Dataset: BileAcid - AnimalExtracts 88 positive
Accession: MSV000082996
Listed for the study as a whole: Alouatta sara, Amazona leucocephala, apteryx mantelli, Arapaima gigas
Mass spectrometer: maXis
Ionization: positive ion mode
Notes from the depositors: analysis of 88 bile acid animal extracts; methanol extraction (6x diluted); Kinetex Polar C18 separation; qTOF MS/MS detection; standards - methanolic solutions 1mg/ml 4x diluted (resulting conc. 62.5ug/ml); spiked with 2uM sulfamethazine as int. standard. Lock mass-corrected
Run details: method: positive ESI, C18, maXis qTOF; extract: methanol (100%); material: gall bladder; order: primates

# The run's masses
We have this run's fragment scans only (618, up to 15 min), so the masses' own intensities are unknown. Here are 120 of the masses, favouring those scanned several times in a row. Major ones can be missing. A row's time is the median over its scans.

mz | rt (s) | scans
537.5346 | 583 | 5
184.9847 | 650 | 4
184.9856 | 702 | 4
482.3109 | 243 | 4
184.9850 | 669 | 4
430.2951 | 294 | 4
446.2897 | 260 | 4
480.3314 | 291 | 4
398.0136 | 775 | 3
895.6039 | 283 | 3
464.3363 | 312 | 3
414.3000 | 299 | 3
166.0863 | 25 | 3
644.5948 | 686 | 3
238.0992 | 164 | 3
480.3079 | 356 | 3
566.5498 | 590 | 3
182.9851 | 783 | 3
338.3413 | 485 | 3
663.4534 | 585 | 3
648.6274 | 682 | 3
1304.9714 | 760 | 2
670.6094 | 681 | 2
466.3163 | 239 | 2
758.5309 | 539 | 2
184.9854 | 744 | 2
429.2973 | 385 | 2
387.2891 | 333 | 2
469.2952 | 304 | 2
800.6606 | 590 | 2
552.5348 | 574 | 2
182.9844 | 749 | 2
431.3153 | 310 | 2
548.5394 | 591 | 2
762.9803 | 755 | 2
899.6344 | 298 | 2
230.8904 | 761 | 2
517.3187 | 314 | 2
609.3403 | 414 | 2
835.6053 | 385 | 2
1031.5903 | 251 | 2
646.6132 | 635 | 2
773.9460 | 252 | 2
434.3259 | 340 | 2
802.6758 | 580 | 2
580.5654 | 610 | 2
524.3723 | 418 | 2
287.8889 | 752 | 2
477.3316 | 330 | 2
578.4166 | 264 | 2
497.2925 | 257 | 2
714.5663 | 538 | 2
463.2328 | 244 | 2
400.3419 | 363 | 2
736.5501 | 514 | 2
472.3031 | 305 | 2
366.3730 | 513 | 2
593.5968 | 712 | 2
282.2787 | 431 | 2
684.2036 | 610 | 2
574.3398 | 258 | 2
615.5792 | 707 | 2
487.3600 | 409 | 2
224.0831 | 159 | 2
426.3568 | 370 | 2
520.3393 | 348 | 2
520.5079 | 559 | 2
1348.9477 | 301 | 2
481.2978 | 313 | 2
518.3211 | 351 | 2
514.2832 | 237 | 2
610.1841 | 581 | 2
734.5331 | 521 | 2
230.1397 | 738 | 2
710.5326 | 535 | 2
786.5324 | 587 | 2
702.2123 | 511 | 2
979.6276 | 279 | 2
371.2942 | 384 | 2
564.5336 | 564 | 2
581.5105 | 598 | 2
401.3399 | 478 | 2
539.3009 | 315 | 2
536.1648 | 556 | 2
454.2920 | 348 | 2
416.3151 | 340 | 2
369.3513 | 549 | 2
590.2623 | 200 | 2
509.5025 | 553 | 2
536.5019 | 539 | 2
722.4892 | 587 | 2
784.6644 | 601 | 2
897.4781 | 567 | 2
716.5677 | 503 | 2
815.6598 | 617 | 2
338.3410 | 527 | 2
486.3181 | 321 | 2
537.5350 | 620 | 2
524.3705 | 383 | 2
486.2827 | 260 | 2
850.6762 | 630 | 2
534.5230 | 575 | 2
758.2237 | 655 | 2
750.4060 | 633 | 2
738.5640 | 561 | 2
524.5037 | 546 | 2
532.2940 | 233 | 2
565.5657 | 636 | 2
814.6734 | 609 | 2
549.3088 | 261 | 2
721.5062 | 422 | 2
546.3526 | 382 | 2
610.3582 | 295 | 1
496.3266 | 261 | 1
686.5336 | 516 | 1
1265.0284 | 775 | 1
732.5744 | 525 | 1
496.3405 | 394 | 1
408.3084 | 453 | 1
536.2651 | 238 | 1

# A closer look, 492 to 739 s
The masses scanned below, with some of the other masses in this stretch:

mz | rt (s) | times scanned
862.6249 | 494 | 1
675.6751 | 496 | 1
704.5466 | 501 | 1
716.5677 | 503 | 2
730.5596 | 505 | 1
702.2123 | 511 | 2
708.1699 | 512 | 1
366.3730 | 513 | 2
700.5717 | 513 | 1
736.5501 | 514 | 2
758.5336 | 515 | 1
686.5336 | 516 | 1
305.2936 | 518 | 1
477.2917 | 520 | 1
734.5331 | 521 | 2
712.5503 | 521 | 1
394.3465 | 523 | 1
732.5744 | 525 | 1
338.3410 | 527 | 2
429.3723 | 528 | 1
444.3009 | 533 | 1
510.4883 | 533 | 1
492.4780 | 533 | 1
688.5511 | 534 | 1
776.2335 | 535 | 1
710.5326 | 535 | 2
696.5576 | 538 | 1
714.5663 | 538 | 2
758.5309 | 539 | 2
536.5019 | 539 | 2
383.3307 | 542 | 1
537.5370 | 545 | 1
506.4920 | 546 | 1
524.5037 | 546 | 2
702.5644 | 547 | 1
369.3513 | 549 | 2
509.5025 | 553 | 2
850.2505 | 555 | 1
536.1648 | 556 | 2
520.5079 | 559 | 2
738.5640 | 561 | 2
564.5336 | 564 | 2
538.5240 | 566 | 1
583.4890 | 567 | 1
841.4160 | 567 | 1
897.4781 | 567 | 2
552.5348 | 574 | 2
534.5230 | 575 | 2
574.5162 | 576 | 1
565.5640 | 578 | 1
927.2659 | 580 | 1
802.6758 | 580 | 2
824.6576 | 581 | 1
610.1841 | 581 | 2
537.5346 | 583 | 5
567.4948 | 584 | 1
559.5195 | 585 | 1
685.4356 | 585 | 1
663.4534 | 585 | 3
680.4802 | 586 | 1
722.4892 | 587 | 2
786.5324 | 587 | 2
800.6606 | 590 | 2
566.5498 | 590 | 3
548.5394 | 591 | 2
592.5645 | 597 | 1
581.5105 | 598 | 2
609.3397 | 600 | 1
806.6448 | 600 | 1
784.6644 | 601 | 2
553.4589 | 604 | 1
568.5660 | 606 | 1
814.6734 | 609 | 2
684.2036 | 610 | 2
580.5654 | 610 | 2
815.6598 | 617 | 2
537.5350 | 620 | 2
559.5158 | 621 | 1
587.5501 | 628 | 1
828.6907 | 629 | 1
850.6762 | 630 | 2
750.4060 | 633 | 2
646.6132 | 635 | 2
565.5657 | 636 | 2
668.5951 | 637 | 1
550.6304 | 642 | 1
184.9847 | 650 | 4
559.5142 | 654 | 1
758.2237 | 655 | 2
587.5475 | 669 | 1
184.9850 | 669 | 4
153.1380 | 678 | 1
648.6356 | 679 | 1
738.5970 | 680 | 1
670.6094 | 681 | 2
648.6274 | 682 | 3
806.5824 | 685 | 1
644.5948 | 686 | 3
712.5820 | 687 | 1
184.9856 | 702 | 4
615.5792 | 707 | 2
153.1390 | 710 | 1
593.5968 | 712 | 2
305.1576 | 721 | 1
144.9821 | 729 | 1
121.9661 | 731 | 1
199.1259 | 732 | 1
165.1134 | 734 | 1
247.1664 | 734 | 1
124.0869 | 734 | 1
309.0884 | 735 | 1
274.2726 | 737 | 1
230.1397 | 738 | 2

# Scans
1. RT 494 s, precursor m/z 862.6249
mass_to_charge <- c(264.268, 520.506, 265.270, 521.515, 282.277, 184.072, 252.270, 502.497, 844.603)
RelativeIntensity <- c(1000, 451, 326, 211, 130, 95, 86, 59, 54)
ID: Ion formula probably C46H88NO13+. This spectrum alone may not be enough to confirm it. (p = 0.69)

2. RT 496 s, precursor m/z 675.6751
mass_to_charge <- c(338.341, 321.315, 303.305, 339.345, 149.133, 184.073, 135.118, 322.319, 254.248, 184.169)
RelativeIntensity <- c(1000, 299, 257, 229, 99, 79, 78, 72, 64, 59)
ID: Peaks explained: 338.341 C22H44NO+, 321.315 C22H41O+, 254.248 C16H32NO+, 184.169 C11H22NO+, 149.133 C11H17+. The ion is C44H87N2O2+. (p = 1.00) Likely class: Fatty Acyls.

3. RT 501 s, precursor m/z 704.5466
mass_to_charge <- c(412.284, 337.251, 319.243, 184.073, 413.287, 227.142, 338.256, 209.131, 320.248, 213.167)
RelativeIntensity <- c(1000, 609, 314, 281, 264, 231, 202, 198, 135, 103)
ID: Peaks explained: 337.251 C24H33O+, 227.142 C16H19O+. Ion formula probably C42H74NO7+.

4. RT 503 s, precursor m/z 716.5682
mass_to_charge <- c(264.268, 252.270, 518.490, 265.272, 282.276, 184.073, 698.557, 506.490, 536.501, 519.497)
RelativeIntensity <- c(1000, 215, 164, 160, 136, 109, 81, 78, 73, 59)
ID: Likely formula C40H77NO9 ([M+H]+, ion C40H78NO9+). (p = 0.89) Likely class: Sphingolipids. A better scan would help confirm this.

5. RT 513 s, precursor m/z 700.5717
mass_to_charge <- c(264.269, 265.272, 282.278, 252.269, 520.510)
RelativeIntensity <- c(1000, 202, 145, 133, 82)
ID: Assigned product ions: 264.269 C18H34N+, 252.269 C17H34N+. hexosylceramide; HexCer 18:1;O2/16:0; C40H77NO8; [M+H]+.

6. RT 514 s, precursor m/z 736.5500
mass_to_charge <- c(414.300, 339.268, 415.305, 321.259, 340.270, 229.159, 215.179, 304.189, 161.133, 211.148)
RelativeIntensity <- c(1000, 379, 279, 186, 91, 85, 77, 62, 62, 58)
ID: Peaks explained: 414.300 C26H40NO3+, 339.268 C24H35O+, 229.159 C16H21O+, 215.179 C16H23+. [M+H]+ of C46H73NO6; a weak lead is CCC=CCC=CCC=CCC=CCCCCCCC(=O)OC1CCC2(C)C(CCC3C2CC(O)C2(C)C(C(C)CCC(=O)NCC(=O)O)CCC32)C1 or something close to it. (p = 0.55) Likely class: Steroids and steroid derivatives.

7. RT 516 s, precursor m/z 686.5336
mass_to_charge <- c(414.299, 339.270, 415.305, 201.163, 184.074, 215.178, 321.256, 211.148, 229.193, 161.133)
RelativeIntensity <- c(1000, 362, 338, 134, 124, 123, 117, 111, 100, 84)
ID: Likely formula C42H71NO6 ([M+H]+, ion C42H72NO6+). (p = 0.87). Likely class: Steroids and steroid derivatives.
Structure candidates for C42H71NO6 [M+H]+, most likely first:
- CCCCCCC=CCCCCCCCC(=O)OC1CCC2(C)C(CCC3C2CC(O)C2(C)C(C(C)CCC(=O)NCC(=O)O)CCC32)C1: 0.48
- CCCCCCC=CCCCCCCCC(=O)OC1CCC2(C)C(C1)CC(O)C1C2CCC2(C)C(C(C)CCC(=O)NCC(=O)O)CCC12 (in silico): 0.04
- something else: 0.48

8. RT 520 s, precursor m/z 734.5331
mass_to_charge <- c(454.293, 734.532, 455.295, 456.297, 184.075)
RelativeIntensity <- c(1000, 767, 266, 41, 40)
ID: Assigned ions: 454.293 C26H41NNaO4+, 184.075 C12H10NO+. [M+Na]+ of C44H73NO6; a weak lead is CCCCCC=CCC=CCCCCCCCC(=O)OC1CCC2(C)C(CCC3C2CC(O)C2(C)C(C(C)CCC(=O)NCC(=O)O)CCC32)C1 or something close to it. (p = 0.70) Likely class: Steroids and steroid derivatives.

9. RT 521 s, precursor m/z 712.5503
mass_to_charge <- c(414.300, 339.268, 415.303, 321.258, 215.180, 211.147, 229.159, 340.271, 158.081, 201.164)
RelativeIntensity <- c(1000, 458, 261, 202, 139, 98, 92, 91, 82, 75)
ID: Appears at about the same time as scan 8, and the two masses fit one molecule, C44H73NO6, as [M+Na]+ there and [M+H]+ here. Fragment formulas: 414.300 C26H40NO3+, 339.268 C24H35O+, 321.258 C24H33+, 215.180 C16H23+. [M+H]+ of C44H73NO6; a weak lead is CCCCCC=CCC=CCCCCCCCC(=O)OC1CCC2(C)C(CCC3C2CC(O)C2(C)C(C(C)CCC(=O)NCC(=O)O)CCC32)C1 or something close to it. (p = 0.58) Likely class: Steroids and steroid derivatives.

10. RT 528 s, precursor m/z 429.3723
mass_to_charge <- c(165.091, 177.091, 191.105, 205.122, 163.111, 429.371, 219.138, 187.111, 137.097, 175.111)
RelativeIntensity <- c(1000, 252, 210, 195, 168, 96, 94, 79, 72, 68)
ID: Fragment formulas: 219.138 C14H19O2+, 205.122 C13H17O2+, 187.111 C13H15O+, 177.091 C11H13O2+, 165.091 C10H13O2+, 163.111 C11H15O+. The ion is C29H49O2+. (p = 0.98). Likely class: Prenol lipids.
Structure candidates for C29H48O2 [M+H]+, most likely first:
- Cc1c(C)c2c(c(C)c1O)CCC(C)(C=CCC(C)CCCC(C)CCCC(C)C)O2: 0.26
- something else: 0.74

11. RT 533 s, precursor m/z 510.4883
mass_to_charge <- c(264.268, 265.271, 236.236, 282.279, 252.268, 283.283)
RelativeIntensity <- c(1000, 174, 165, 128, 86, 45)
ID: Fragment formulas: 264.268 C18H34N+, 236.236 C16H30N+. ceramide; Cer 18:1;O2/14:0; C32H63NO3; [M+H]+.

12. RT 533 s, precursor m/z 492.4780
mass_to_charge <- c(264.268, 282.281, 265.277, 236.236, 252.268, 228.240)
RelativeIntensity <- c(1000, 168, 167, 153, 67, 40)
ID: Comes out with scan 11, and the two masses fit one molecule, C32H63NO3, as [M+H]+ there and [M+H-H2O]+ here. Fragments: 264.268 C18H34N+, 252.268 C17H34N+, 236.236 C16H30N+. ceramide; Cer 18:1;O2/14:0; C32H63NO3; [M+H-H2O]+.

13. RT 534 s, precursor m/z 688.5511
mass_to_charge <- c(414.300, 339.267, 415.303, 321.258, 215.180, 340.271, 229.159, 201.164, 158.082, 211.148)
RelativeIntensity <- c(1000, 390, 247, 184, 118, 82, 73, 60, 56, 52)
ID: Assigned product ions: 414.300 C26H40NO3+, 339.267 C24H35O+. Likely formula C42H73NO6 ([M+H]+, ion C42H74NO6+). (p = 0.96). Likely class: Steroids and steroid derivatives.
Structure candidates for C42H73NO6 [M+H]+, most likely first:
- CCCCCCCCCCCCCCCC(=O)OC1CCC2(C)C(CCC3C2CC(O)C2(C)C(C(C)CCC(=O)NCC(=O)O)CCC32)C1: 0.45
- something else: 0.55

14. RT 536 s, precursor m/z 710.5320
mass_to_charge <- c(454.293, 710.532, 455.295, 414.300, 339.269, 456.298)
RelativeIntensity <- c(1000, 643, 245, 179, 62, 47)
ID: Comes out with scan 13, and together they fit one molecule, C42H73NO6, as [M+H]+ there and [M+Na]+ here. Assigned product ions: 454.293 C26H41NNaO4+, 414.300 C26H40NO3+. [M+Na]+ of C42H73NO6; a weak lead is CCCCCCCCCCCCCCCC(=O)OC1CCC2(C)C(CCC3C2CC(O)C2(C)C(C(C)CCC(=O)NCC(=O)O)CCC32)C1 or something close to it. (p = 0.51). Likely class: Steroids and steroid derivatives.
Structure candidates for C42H73NO6 [M+Na]+, most likely first:
- CCCCCCCCCCCCCCCC(=O)OC1CCC2(C)C(CCC3C2CC(O)C2(C)C(C(C)CCC(=O)NCC(=O)O)CCC32)C1: 0.36
- CCCCCCCCCCCCCCCC(=O)OC1CCC2(C)C(C1)CC(O)C1C2CCC2(C)C(C(C)CCC(=O)NCC(=O)O)CCC12 (in silico): 0.09
- CCCCCCCCCCCCCCCC(=O)OC1CC2CC(O)CCC2(C)C2CCC3(C)C(C(C)CCC(=O)NCC(=O)O)CCC3C12 (in silico): 0.03
- something else: 0.52

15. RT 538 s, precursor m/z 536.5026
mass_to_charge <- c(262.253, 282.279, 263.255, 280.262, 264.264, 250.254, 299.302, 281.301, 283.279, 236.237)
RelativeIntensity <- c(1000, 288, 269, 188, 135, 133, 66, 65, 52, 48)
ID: Tentatively the lipid Cer 34:2;O2 (C34H65NO3, [M+H]+). A better scan would help confirm this. (p = 0.55)

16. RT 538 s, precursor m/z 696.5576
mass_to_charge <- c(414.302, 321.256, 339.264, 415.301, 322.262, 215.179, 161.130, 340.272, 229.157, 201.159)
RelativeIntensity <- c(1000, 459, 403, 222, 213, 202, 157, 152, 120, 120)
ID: Ion formula probably C44H74NO5+. Another ion of the same compound would help confirm this.

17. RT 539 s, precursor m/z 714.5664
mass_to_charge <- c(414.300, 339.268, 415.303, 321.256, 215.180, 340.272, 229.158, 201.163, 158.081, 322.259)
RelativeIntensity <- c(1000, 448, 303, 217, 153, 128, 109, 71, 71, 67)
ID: Likely formula C44H75NO6 ([M+H]+, ion C44H76NO6+). (p = 0.94). Likely class: Steroids and steroid derivatives.
Structure candidates for C44H75NO6 [M+H]+, most likely first:
- CCCCCCCCC=CCCCCCCCC(=O)OC1CCC2(C)C(CCC3C2CC(O)C2(C)C(C(C)CCC(=O)NCC(=O)O)CCC32)C1 (in silico): 0.14
- something else: 0.86

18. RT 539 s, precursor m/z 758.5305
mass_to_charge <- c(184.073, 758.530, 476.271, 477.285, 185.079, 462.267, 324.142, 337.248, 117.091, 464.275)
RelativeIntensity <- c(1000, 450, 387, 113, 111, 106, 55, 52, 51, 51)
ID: Appears at about the same time as scan 17, and the two masses fit one molecule, C44H75NO6, as [M+H]+ there and [M+2Na-H]+ here. Without that clue: Assigned ions: 184.073 C5H15NO4P+, 117.091 C6H13O2+. Ion formula probably C41H77NO9P+. (p = 0.65)

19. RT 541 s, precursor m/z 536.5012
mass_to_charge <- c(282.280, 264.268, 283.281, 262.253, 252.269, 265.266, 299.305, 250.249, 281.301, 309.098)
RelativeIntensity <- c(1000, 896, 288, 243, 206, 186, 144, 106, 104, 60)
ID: Fragments: 264.268 C18H34N+, 262.253 C18H32N+. Lipid: Cer 18:1;O2/16:1 (C34H65NO3, [M+H]+).

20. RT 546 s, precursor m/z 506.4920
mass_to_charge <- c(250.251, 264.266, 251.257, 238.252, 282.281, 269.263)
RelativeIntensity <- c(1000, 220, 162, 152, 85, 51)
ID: The ion is C33H64NO2+. Another ion of the same compound would help confirm this.

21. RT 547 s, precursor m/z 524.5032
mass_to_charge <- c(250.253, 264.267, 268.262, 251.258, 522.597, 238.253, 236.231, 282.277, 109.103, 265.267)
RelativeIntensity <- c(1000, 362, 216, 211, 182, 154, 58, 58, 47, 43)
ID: Fragments: 264.267 C18H34N+, 250.253 C17H32N+, 238.253 C16H32N+. Lipid: Cer 33:1;O2 (C33H65NO3, [M+H]+). Only the total of carbons and double bonds is known.

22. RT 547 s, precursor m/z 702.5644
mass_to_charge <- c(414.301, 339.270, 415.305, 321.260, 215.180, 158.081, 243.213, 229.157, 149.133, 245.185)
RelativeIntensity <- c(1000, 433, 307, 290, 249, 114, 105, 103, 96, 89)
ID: Peaks explained: 414.301 C26H40NO3+, 215.180 C16H23+, 158.081 C7H12NO3+. Likely formula C43H75NO6 ([M+H]+, ion C43H76NO6+). (p = 0.76). Likely class: Steroids and steroid derivatives.
Structure candidates for C43H75NO6 [M+H]+, most likely first:
- CCCCCCCCCCCCCCCCC(=O)OC1CCC2(C)C(CCC3C2CC(O)C2(C)C(C(C)CCC(=O)NCC(=O)O)CCC32)C1: 0.44
- something else: 0.56

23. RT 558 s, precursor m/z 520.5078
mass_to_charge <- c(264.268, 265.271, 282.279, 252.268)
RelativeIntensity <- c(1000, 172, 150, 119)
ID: Fragment formulas: 282.279 C18H36NO+, 264.268 C18H34N+, 252.268 C17H34N+. Lipid: Cer 18:1;O2/16:0 (C34H67NO3, [M+H-H2O]+).

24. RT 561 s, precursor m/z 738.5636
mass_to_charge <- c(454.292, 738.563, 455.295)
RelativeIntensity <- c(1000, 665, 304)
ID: [M+Na]+ of C44H77NO6; a weak lead is CCCCCCCCCCCCCCCCCC(=O)OC1CCC2(C)C(CCC3C2CC(O)C2(C)C(C(C)CCC(=O)NCC(=O)O)CCC32)C1 or something close to it. (p = 0.51). Likely class: Steroids and steroid derivatives.
Structure candidates for C44H77NO6 [M+Na]+, most likely first:
- CCCCCCCCCCCCCCCCCC(=O)OC1CCC2(C)C(CCC3C2CC(O)C2(C)C(C(C)CCC(=O)NCC(=O)O)CCC32)C1: 0.35
- CCCCCCCCCCCCCCCCCC(=O)OC1CCC2(C)C(C1)CC(O)C1C2CCC2(C)C(C(C)CCC(=O)NCC(=O)O)CCC12 (in silico): 0.06
- something else: 0.59

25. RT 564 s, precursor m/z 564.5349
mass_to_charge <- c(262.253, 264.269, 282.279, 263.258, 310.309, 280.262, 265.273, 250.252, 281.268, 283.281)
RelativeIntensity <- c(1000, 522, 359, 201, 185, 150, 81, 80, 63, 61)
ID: Assigned product ions: 282.279 C18H36NO+, 264.269 C18H34N+, 262.253 C18H32N+, 250.252 C17H32N+. [M+H]+ of Cer 36:2;O2, C36H69NO3 (rule-based lipid annotation).

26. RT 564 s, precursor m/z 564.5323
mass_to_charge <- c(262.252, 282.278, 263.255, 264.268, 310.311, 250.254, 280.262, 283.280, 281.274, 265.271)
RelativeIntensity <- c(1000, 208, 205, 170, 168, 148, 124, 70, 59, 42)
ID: Assigned ions: 282.278 C18H36NO+, 262.252 C18H32N+. Tentatively the lipid Cer 36:2;O2 (C36H69NO3, [M+H]+). (p = 0.68)

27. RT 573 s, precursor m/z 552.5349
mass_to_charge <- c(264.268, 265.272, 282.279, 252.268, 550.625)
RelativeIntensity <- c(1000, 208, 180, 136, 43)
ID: Assigned product ions: 282.279 C18H36NO+, 264.268 C18H34N+, 252.268 C17H34N+. [M+H]+ of Cer 18:1;O2/17:0, C35H69NO3 (rule-based lipid annotation).

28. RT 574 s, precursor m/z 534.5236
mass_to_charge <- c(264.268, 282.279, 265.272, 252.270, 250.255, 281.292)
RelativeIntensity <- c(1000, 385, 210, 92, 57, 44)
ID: Elutes with scan 27, and together they fit one molecule, C35H69NO3, as [M+H]+ there and [M+H-H2O]+ here. Fragments: 282.279 C18H36NO+, 264.268 C18H34N+. Lipid: Cer 18:1;O2/17:0 (C35H69NO3, [M+H-H2O]+).

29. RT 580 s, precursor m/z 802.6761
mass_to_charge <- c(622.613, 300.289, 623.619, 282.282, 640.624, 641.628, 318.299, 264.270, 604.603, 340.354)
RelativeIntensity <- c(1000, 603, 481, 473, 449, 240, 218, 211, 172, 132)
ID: Fragments: 622.613 C40H80NO3+, 300.289 C18H38NO2+. Likely formula C46H91NO9 ([M+H]+, ion C46H92NO9+). (p = 0.96) Likely class: Fatty Acyls.

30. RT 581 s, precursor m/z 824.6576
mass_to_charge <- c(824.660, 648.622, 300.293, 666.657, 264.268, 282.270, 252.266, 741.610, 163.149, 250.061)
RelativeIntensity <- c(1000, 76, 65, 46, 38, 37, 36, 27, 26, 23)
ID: Comes out with scan 29, and the two masses fit one molecule, C46H91NO9, as [M+H]+ there and [M+Na]+ here. So this ion is probably C46H91NNaO9+.

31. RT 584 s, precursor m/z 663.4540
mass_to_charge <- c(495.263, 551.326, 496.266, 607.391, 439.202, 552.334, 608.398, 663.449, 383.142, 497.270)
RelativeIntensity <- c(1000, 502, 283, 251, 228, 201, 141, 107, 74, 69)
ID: Assigned product ions: 607.391 C38H56O4P+, 551.326 C34H48O4P+, 439.202 C26H32O4P+. Putatively Tris(2,4-di-tert-butylphenyl)phosphate (C42H63O4P, [M+H]+): CC(C)(C)c1ccc(OP(=O)(Oc2ccc(C(C)(C)C)cc2C(C)(C)C)Oc2ccc(C(C)(C)C)cc2C(C)(C)C)c(C(C)(C)C)c1. Class: Organic phosphoric acids and derivatives.

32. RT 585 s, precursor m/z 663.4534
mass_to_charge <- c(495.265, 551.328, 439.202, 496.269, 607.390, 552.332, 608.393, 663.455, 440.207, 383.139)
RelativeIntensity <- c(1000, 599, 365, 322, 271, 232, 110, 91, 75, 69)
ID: Assigned ions: 551.328 C34H48O4P+, 495.265 C30H40O4P+, 439.202 C26H32O4P+. Tris(2,4-di-tert-butylphenyl)phosphate, C42H63O4P, [M+H]+, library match (level 2). SMILES CC(C)(C)c1ccc(OP(=O)(Oc2ccc(C(C)(C)C)cc2C(C)(C)C)Oc2ccc(C(C)(C)C)cc2C(C)(C)C)c(C(C)(C)C)c1. Class: Organic acids and derivatives > Organic phosphoric acids and derivatives.

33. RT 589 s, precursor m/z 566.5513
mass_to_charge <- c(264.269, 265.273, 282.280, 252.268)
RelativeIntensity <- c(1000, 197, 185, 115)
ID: Fragments: 282.280 C18H36NO+, 264.269 C18H34N+, 252.268 C17H34N+. The fragments point to ceramide: Cer 18:1;O2/18:0, C36H71NO3, [M+H]+.

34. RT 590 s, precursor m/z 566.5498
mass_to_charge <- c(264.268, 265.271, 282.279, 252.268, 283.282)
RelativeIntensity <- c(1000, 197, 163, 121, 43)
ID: Lipid: Cer 18:1;O2/18:0 (C36H71NO3, [M+H]+).

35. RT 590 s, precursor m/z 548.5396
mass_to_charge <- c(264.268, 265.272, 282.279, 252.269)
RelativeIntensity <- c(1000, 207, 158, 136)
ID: Elutes with scan 33, and together they fit one molecule, C36H71NO3, as [M+H]+ there and [M+H-H2O]+ here. Peaks explained: 282.279 C18H36NO+, 264.268 C18H34N+. Lipid: Cer 18:1;O2/18:0 (C36H71NO3, [M+H-H2O]+).

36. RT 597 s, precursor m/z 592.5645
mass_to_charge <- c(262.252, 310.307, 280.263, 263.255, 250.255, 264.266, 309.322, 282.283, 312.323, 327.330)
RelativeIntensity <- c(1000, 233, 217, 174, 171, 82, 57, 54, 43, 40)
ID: Ranked ion formulas (unconfirmed): C38H74NO3+ 0.77. Top candidate: [M+H]+ of C38H73NO3. Assuming C38H74NO3+: fragments: 280.263 C18H34NO+, 262.252 C18H32N+.

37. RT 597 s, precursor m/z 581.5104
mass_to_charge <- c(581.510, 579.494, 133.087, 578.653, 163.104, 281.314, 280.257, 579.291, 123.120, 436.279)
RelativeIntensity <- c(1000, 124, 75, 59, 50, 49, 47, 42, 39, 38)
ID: Ion formula probably C34H70NaO5+. Another ion of the same compound would help confirm this.

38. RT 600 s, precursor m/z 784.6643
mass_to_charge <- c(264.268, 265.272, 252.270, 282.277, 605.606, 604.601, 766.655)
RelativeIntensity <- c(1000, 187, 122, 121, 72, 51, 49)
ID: Assigned ions: 766.655 C46H88NO7+, 604.601 C40H78NO2+, 264.268 C18H34N+. [M+H]+ of HexCer 18:1;O2/22:0, C46H89NO8 (rule-based lipid annotation).

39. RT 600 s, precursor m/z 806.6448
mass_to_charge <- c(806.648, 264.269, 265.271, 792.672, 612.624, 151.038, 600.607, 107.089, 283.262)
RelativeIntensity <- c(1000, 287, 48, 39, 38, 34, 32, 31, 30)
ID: Elutes with scan 38, and together they fit one molecule, C46H89NO8, as [M+H]+ there and [M+Na]+ here. Probably HexCer 40:1;O2, C46H89NO8, as [M+Na]+. Another ion of the same compound would help confirm this. (p = 0.87)

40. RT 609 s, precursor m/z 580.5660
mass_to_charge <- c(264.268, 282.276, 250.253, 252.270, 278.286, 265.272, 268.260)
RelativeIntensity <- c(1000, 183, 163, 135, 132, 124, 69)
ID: Likely formula C37H73NO3 ([M+H]+, ion C37H74NO3+). (p = 0.93) Likely class: Sphingolipids. A better scan would help confirm this.

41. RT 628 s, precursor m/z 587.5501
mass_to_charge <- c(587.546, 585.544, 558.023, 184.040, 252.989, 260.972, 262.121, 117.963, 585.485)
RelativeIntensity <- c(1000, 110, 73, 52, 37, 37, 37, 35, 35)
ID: Ion formula probably C36H72N2NaO2+. Another ion of the same compound would help confirm this.

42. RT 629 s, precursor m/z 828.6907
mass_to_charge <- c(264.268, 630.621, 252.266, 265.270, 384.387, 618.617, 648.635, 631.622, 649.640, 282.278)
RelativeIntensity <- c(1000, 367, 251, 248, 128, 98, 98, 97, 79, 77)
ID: Ion formula probably C48H94NO9+. This spectrum alone may not be enough to confirm it. (p = 0.74)

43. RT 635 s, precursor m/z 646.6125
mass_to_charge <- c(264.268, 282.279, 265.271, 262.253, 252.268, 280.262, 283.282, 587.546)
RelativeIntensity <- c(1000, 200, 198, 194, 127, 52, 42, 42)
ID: Fragments: 282.279 C18H36NO+, 264.268 C18H34N+, 262.253 C18H32N+. Cer 18:1;O2/24:2, C42H79NO3, [M+H]+; ceramide by its class-specific fragments.

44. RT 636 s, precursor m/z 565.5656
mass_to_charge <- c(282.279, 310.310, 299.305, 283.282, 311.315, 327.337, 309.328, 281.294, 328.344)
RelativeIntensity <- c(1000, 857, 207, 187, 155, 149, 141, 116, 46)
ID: Assigned product ions: 310.310 C20H40NO+, 282.279 C18H36NO+. Likely N-[2-(hexadecanoylamino)ethyl]octadecanamide, CCCCCCCCCCCCCCCCCC(=O)NCCNC(=O)CCCCCCCCCCCCCCC or a close isomer (C36H72N2O2, [M+H]+). (p = 0.73) Likely class: Fatty Acyls.

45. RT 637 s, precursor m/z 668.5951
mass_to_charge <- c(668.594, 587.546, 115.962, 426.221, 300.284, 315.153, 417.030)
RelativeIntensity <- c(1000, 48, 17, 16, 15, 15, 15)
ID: Elutes with scan 43, and the two masses fit one molecule, C42H79NO3, as [M+H]+ there and [M+Na]+ here. The ion is then C42H79NNaO3+.

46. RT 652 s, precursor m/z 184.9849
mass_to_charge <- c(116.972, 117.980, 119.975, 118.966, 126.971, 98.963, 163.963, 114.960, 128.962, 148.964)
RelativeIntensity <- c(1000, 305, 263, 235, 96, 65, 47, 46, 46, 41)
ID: Likely inorganic or metal-containing ion. (p = 0.80)

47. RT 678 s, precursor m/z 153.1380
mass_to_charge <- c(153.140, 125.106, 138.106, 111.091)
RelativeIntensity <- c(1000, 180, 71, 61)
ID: Neutral losses: C2H4 to 125.106, C3H6 to 111.091. Ion formula probably C9H17N2+. A better scan would help confirm this.

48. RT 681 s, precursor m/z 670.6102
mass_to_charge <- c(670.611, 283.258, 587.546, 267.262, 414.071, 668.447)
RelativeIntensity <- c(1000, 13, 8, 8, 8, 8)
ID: The ion is C42H81NNaO3+. Another ion of the same compound would help confirm this.

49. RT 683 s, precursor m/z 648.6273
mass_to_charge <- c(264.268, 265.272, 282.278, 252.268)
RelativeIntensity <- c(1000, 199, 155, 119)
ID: Assigned product ions: 282.278 C18H36NO+, 264.268 C18H34N+, 252.268 C17H34N+. Lipid: Cer 18:1;O2/24:1 (C42H81NO3, [M+H]+). Double-bond positions are not determined.

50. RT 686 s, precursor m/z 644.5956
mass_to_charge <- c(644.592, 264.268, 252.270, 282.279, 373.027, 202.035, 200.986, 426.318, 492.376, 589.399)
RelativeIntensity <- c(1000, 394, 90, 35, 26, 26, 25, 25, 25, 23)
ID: Ranked ion formulas (unconfirmed): C42H78NO3+ 0.20.

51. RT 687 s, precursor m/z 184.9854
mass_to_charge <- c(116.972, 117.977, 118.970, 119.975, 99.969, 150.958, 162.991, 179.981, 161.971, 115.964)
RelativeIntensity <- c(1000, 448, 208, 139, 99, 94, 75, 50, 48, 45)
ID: Likely inorganic or metal-containing ion. (p = 0.80)

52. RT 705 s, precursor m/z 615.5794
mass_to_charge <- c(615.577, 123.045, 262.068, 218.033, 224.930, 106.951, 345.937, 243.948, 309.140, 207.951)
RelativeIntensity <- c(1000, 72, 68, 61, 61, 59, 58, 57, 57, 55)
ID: The ion is C38H76N2NaO2+. Another ion of the same compound would help confirm this.

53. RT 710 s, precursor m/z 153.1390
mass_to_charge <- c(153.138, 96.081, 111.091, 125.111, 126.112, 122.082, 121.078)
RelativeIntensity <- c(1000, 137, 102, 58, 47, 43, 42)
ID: Ion formula probably C9H17N2+. A better scan would help confirm this. (p = 0.75)

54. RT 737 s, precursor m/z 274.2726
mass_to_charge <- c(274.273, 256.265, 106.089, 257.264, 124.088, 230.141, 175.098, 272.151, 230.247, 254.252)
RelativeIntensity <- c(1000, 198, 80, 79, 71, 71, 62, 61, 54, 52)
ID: Ion formula probably C16H36NO2+. A better scan would help confirm this.

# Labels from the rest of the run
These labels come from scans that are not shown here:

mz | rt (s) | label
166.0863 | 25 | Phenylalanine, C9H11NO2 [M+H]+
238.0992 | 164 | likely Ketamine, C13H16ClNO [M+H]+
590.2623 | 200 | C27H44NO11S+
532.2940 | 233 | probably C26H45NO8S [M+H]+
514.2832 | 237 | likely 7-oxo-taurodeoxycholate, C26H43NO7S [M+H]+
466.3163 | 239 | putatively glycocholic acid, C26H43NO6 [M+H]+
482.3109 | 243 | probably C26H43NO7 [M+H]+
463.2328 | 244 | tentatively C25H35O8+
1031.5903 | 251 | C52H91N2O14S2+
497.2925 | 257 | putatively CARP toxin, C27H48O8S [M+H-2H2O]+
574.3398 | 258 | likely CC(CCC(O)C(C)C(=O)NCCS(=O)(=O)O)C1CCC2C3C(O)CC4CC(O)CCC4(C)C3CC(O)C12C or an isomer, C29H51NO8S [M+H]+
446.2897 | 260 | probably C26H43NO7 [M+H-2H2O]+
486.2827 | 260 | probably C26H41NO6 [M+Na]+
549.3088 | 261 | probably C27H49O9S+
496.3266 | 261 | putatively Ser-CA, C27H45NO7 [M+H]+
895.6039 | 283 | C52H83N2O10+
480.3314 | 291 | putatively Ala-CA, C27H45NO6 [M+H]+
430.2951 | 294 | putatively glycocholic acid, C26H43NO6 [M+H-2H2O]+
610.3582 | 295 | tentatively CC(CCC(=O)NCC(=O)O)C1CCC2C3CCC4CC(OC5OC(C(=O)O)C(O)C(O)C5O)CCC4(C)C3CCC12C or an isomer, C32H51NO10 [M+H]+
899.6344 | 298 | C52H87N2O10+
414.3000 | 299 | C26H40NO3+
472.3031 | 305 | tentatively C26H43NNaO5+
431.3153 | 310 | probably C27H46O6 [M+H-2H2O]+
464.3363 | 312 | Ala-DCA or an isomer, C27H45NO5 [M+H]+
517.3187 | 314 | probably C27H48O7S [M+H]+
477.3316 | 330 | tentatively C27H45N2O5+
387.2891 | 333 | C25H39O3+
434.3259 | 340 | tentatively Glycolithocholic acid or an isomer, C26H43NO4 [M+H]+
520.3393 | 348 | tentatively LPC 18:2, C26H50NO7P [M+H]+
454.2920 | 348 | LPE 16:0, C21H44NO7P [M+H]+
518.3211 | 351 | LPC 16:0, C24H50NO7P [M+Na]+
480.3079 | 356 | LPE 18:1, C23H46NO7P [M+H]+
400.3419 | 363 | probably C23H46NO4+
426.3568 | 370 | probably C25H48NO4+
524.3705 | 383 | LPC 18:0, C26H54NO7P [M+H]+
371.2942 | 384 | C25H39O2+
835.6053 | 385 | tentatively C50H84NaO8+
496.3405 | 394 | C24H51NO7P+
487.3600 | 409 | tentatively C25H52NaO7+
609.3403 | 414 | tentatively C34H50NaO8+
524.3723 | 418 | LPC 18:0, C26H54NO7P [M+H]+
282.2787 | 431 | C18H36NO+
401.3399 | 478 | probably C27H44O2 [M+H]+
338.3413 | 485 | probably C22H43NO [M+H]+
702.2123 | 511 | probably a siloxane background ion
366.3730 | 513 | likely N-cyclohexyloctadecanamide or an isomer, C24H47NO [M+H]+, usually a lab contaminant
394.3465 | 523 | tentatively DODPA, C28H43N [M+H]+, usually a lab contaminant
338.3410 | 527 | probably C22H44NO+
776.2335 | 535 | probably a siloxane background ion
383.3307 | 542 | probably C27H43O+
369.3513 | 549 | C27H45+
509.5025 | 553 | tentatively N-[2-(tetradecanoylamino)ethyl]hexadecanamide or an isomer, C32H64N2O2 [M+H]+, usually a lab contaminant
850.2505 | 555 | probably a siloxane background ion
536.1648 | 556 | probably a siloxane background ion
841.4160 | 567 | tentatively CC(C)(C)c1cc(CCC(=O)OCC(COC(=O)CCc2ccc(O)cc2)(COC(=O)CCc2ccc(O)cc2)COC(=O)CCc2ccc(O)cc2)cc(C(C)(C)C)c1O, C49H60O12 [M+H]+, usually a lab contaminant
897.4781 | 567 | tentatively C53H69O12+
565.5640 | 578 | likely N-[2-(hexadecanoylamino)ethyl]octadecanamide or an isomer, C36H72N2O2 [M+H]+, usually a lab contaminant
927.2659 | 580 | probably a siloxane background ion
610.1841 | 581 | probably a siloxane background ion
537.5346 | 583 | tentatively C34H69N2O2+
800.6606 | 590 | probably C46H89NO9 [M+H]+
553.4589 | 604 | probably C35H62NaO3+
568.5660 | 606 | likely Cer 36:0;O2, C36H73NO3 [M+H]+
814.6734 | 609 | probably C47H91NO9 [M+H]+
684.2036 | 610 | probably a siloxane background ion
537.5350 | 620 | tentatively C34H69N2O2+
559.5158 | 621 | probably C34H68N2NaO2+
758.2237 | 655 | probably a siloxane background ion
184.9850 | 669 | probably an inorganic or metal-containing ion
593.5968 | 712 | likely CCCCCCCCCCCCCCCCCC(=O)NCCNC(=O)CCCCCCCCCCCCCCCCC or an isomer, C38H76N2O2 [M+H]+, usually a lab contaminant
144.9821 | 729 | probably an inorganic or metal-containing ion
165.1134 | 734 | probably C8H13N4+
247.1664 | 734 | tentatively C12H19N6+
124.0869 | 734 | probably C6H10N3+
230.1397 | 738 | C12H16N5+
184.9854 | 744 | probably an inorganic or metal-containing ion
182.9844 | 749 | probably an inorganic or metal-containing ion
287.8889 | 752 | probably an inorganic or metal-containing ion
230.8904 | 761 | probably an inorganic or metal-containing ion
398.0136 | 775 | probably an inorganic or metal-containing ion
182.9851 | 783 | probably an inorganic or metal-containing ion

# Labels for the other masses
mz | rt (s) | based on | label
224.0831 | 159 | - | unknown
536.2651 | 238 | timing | probably [M+Na]+ of the molecule that gives 514.2832 (likely 7-oxo-taurodeoxycholate)
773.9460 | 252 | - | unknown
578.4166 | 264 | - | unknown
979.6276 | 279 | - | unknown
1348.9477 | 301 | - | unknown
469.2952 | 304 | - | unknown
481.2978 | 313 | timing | probably [M+H-2H2O]+ of the molecule that gives 517.3187 (C27H48O7S)
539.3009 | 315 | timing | probably [M+Na]+ of the molecule that gives 517.3187 (C27H48O7S)
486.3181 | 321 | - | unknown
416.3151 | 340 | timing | probably [M+H-H2O]+ of the molecule that gives 434.3259 (tentatively Glycolithocholic acid or an isomer)
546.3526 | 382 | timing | probably [M+Na]+ of the molecule that gives 524.3705 (LPC 18:0)
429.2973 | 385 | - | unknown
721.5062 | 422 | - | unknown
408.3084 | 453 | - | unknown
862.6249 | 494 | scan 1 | tentatively C46H88NO13+
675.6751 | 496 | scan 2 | C44H87N2O2+
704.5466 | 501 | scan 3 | tentatively C42H74NO7+
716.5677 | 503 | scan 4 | probably C40H77NO9 [M+H]+
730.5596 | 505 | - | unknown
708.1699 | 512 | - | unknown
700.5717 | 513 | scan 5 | HexCer 18:1;O2/16:0, C40H77NO8 [M+H]+
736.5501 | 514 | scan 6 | tentatively CCC=CCC=CCC=CCC=CCCCCCCC(=O)OC1CCC2(C)C(CCC3C2CC(O)C2(C)C(C(C)CCC(=O)NCC(=O)O)CCC32)C1 or an isomer, C46H73NO6 [M+H]+
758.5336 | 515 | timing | probably [M+Na]+ of the molecule that gives 736.5501 (C46H73NO6)
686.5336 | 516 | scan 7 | probably C42H71NO6 [M+H]+
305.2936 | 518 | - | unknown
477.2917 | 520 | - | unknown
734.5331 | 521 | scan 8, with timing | probably [M+Na]+ of the molecule that gives 712.5503 (C44H73NO6)
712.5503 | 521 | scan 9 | tentatively CCCCCC=CCC=CCCCCCCCC(=O)OC1CCC2(C)C(CCC3C2CC(O)C2(C)C(C(C)CCC(=O)NCC(=O)O)CCC32)C1 or an isomer, C44H73NO6 [M+H]+
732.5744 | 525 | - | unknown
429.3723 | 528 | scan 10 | C29H49O2+
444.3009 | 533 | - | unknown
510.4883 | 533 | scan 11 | Cer 18:1;O2/14:0, C32H63NO3 [M+H]+
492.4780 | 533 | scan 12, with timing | probably [M+H-H2O]+ of the molecule that gives 510.4883 (Cer 18:1;O2/14:0)
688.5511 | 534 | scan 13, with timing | probably [M+H]+ of the molecule that gives 710.5326 (C42H73NO6)
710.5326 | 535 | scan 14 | tentatively CCCCCCCCCCCCCCCC(=O)OC1CCC2(C)C(CCC3C2CC(O)C2(C)C(C(C)CCC(=O)NCC(=O)O)CCC32)C1 or an isomer, C42H73NO6 [M+Na]+
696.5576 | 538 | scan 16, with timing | probably [M+H-H2O]+ of the molecule that gives 714.5663 (C44H75NO6)
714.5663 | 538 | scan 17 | probably C44H75NO6 [M+H]+
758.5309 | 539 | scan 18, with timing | tentatively C41H77NO9P+, though it may just be [M+2Na-H]+ of the molecule that gives 714.5663 (C44H75NO6)
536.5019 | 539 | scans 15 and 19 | Cer 18:1;O2/16:1, C34H65NO3 [M+H]+
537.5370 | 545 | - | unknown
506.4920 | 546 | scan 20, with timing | probably [M+H-H2O]+ of the molecule that gives 524.5037 (Cer 33:1;O2)
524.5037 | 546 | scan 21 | Cer 33:1;O2, C33H65NO3 [M+H]+
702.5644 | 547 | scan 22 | probably C43H75NO6 [M+H]+
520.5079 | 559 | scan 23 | Cer 18:1;O2/16:0, C34H67NO3 [M+H-H2O]+
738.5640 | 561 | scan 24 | tentatively CCCCCCCCCCCCCCCCCC(=O)OC1CCC2(C)C(CCC3C2CC(O)C2(C)C(C(C)CCC(=O)NCC(=O)O)CCC32)C1 or an isomer, C44H77NO6 [M+Na]+
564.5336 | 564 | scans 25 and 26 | Cer 36:2;O2, C36H69NO3 [M+H]+
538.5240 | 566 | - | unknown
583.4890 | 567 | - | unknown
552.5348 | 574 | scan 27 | Cer 18:1;O2/17:0, C35H69NO3 [M+H]+
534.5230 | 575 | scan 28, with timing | probably [M+H-H2O]+ of the molecule that gives 552.5348 (Cer 18:1;O2/17:0)
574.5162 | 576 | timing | probably [M+Na]+ of the molecule that gives 552.5348 (Cer 18:1;O2/17:0)
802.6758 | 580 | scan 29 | probably C46H91NO9 [M+H]+
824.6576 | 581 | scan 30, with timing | probably [M+Na]+ of the molecule that gives 802.6758 (C46H91NO9)
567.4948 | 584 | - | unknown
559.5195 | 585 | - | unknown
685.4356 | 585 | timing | probably [M+Na]+ of the molecule that gives 663.4534 (putatively Tris(2,4-di-tert-butylphenyl)phosphate), usually a lab contaminant
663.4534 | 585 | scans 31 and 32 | putatively Tris(2,4-di-tert-butylphenyl)phosphate, C42H63O4P [M+H]+, usually a lab contaminant
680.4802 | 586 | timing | probably [M+NH4]+ of the molecule that gives 663.4534 (putatively Tris(2,4-di-tert-butylphenyl)phosphate), usually a lab contaminant
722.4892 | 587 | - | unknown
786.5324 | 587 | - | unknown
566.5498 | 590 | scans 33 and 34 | Cer 18:1;O2/18:0, C36H71NO3 [M+H]+
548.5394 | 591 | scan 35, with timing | probably [M+H-H2O]+ of the molecule that gives 566.5498 (Cer 18:1;O2/18:0)
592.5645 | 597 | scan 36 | unknown
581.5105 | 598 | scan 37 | tentatively C34H70NaO5+
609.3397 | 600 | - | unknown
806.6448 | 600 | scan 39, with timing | probably [M+Na]+ of the molecule that gives 784.6644 (HexCer 18:1;O2/22:0)
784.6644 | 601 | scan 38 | HexCer 18:1;O2/22:0, C46H89NO8 [M+H]+
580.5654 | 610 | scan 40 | probably C37H73NO3 [M+H]+
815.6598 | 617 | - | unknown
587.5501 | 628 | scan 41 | tentatively C36H72N2NaO2+
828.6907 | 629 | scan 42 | tentatively C48H94NO9+
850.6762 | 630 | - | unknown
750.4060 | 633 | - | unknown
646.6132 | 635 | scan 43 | Cer 18:1;O2/24:2, C42H79NO3 [M+H]+
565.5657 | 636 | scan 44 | likely N-[2-(hexadecanoylamino)ethyl]octadecanamide or an isomer, C36H72N2O2 [M+H]+, usually a lab contaminant
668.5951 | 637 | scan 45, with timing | probably [M+Na]+ of the molecule that gives 646.6132 (Cer 18:1;O2/24:2)
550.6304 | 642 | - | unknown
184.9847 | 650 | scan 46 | probably an inorganic or metal-containing ion
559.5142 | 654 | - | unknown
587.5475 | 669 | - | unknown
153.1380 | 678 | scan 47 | tentatively C9H17N2+
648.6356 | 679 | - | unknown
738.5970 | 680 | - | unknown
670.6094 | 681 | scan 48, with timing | probably [M+Na]+ of the molecule that gives 648.6274 (Cer 18:1;O2/24:1)
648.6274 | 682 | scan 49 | Cer 18:1;O2/24:1, C42H81NO3 [M+H]+
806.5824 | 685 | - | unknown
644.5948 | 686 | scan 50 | unknown
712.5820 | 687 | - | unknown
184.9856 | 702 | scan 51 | probably an inorganic or metal-containing ion
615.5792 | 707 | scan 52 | probably C38H76N2NaO2+
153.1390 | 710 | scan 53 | tentatively C9H17N2+
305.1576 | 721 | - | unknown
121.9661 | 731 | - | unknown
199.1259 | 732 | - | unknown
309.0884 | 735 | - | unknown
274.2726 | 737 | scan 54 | tentatively C16H36NO2+
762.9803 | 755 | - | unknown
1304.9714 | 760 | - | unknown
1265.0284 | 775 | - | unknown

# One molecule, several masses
- At 237 s, 2 masses probably come from one molecule, likely 7-oxo-taurodeoxycholate (C26H43NO7S): 514.2832 [M+H]+ and 536.2651 [M+Na]+.
- At 314 s, 3 masses probably come from one molecule, C27H48O7S: 517.3187 [M+H]+, 539.3009 [M+Na]+ and 481.2978 [M+H-2H2O]+.
- At 340 s, 2 masses probably come from one molecule, tentatively Glycolithocholic acid or an isomer (C26H43NO4): 434.3259 [M+H]+ and 416.3151 [M+H-H2O]+.
- At 383 s, 2 masses probably come from one molecule, LPC 18:0 (C26H54NO7P): 524.3705 [M+H]+ and 546.3526 [M+Na]+.
- At 514 s, 2 masses probably come from one molecule, tentatively CCC=CCC=CCC=CCC=CCCCCCCC(=O)OC1CCC2(C)C(CCC3C2CC(O)C2(C)C(C(C)CCC(=O)NCC(=O)O)CCC32)C1 or an isomer (C46H73NO6): 736.5501 [M+H]+ and 758.5336 [M+Na]+.
- At 521 s, 2 masses probably come from one molecule, tentatively CCCCCC=CCC=CCCCCCCCC(=O)OC1CCC2(C)C(CCC3C2CC(O)C2(C)C(C(C)CCC(=O)NCC(=O)O)CCC32)C1 or an isomer (C44H73NO6): 712.5503 [M+H]+ and 734.5331 [M+Na]+.
- At 533 s, 2 masses probably come from one molecule, Cer 18:1;O2/14:0 (C32H63NO3): 510.4883 [M+H]+ and 492.4780 [M+H-H2O]+.
- At 535 s, 2 masses probably come from one molecule, tentatively CCCCCCCCCCCCCCCC(=O)OC1CCC2(C)C(CCC3C2CC(O)C2(C)C(C(C)CCC(=O)NCC(=O)O)CCC32)C1 or an isomer (C42H73NO6): 710.5326 [M+Na]+ and 688.5511 [M+H]+.
- At 538 s, 2 masses probably come from one molecule, C44H75NO6: 714.5663 [M+H]+ and 696.5576 [M+H-H2O]+.
- At 546 s, 2 masses probably come from one molecule, Cer 33:1;O2 (C33H65NO3): 524.5037 [M+H]+ and 506.4920 [M+H-H2O]+.
- At 574 s, 3 masses probably come from one molecule, Cer 18:1;O2/17:0 (C35H69NO3): 552.5348 [M+H]+, 574.5162 [M+Na]+ and 534.5230 [M+H-H2O]+.
- At 580 s, 2 masses probably come from one molecule, C46H91NO9: 802.6758 [M+H]+ and 824.6576 [M+Na]+.
- At 585 s, 3 masses probably come from one molecule, putatively Tris(2,4-di-tert-butylphenyl)phosphate (C42H63O4P), usually a lab contaminant: 663.4534 [M+H]+, 685.4356 [M+Na]+ and 680.4802 [M+NH4]+.
- At 590 s, 2 masses probably come from one molecule, Cer 18:1;O2/18:0 (C36H71NO3): 566.5498 [M+H]+ and 548.5394 [M+H-H2O]+.
- At 601 s, 2 masses probably come from one molecule, HexCer 18:1;O2/22:0 (C46H89NO8): 784.6644 [M+H]+ and 806.6448 [M+Na]+.
- At 635 s, 2 masses probably come from one molecule, Cer 18:1;O2/24:2 (C42H79NO3): 646.6132 [M+H]+ and 668.5951 [M+Na]+.
- At 682 s, 2 masses probably come from one molecule, Cer 18:1;O2/24:1 (C42H81NO3): 648.6274 [M+H]+ and 670.6094 [M+Na]+.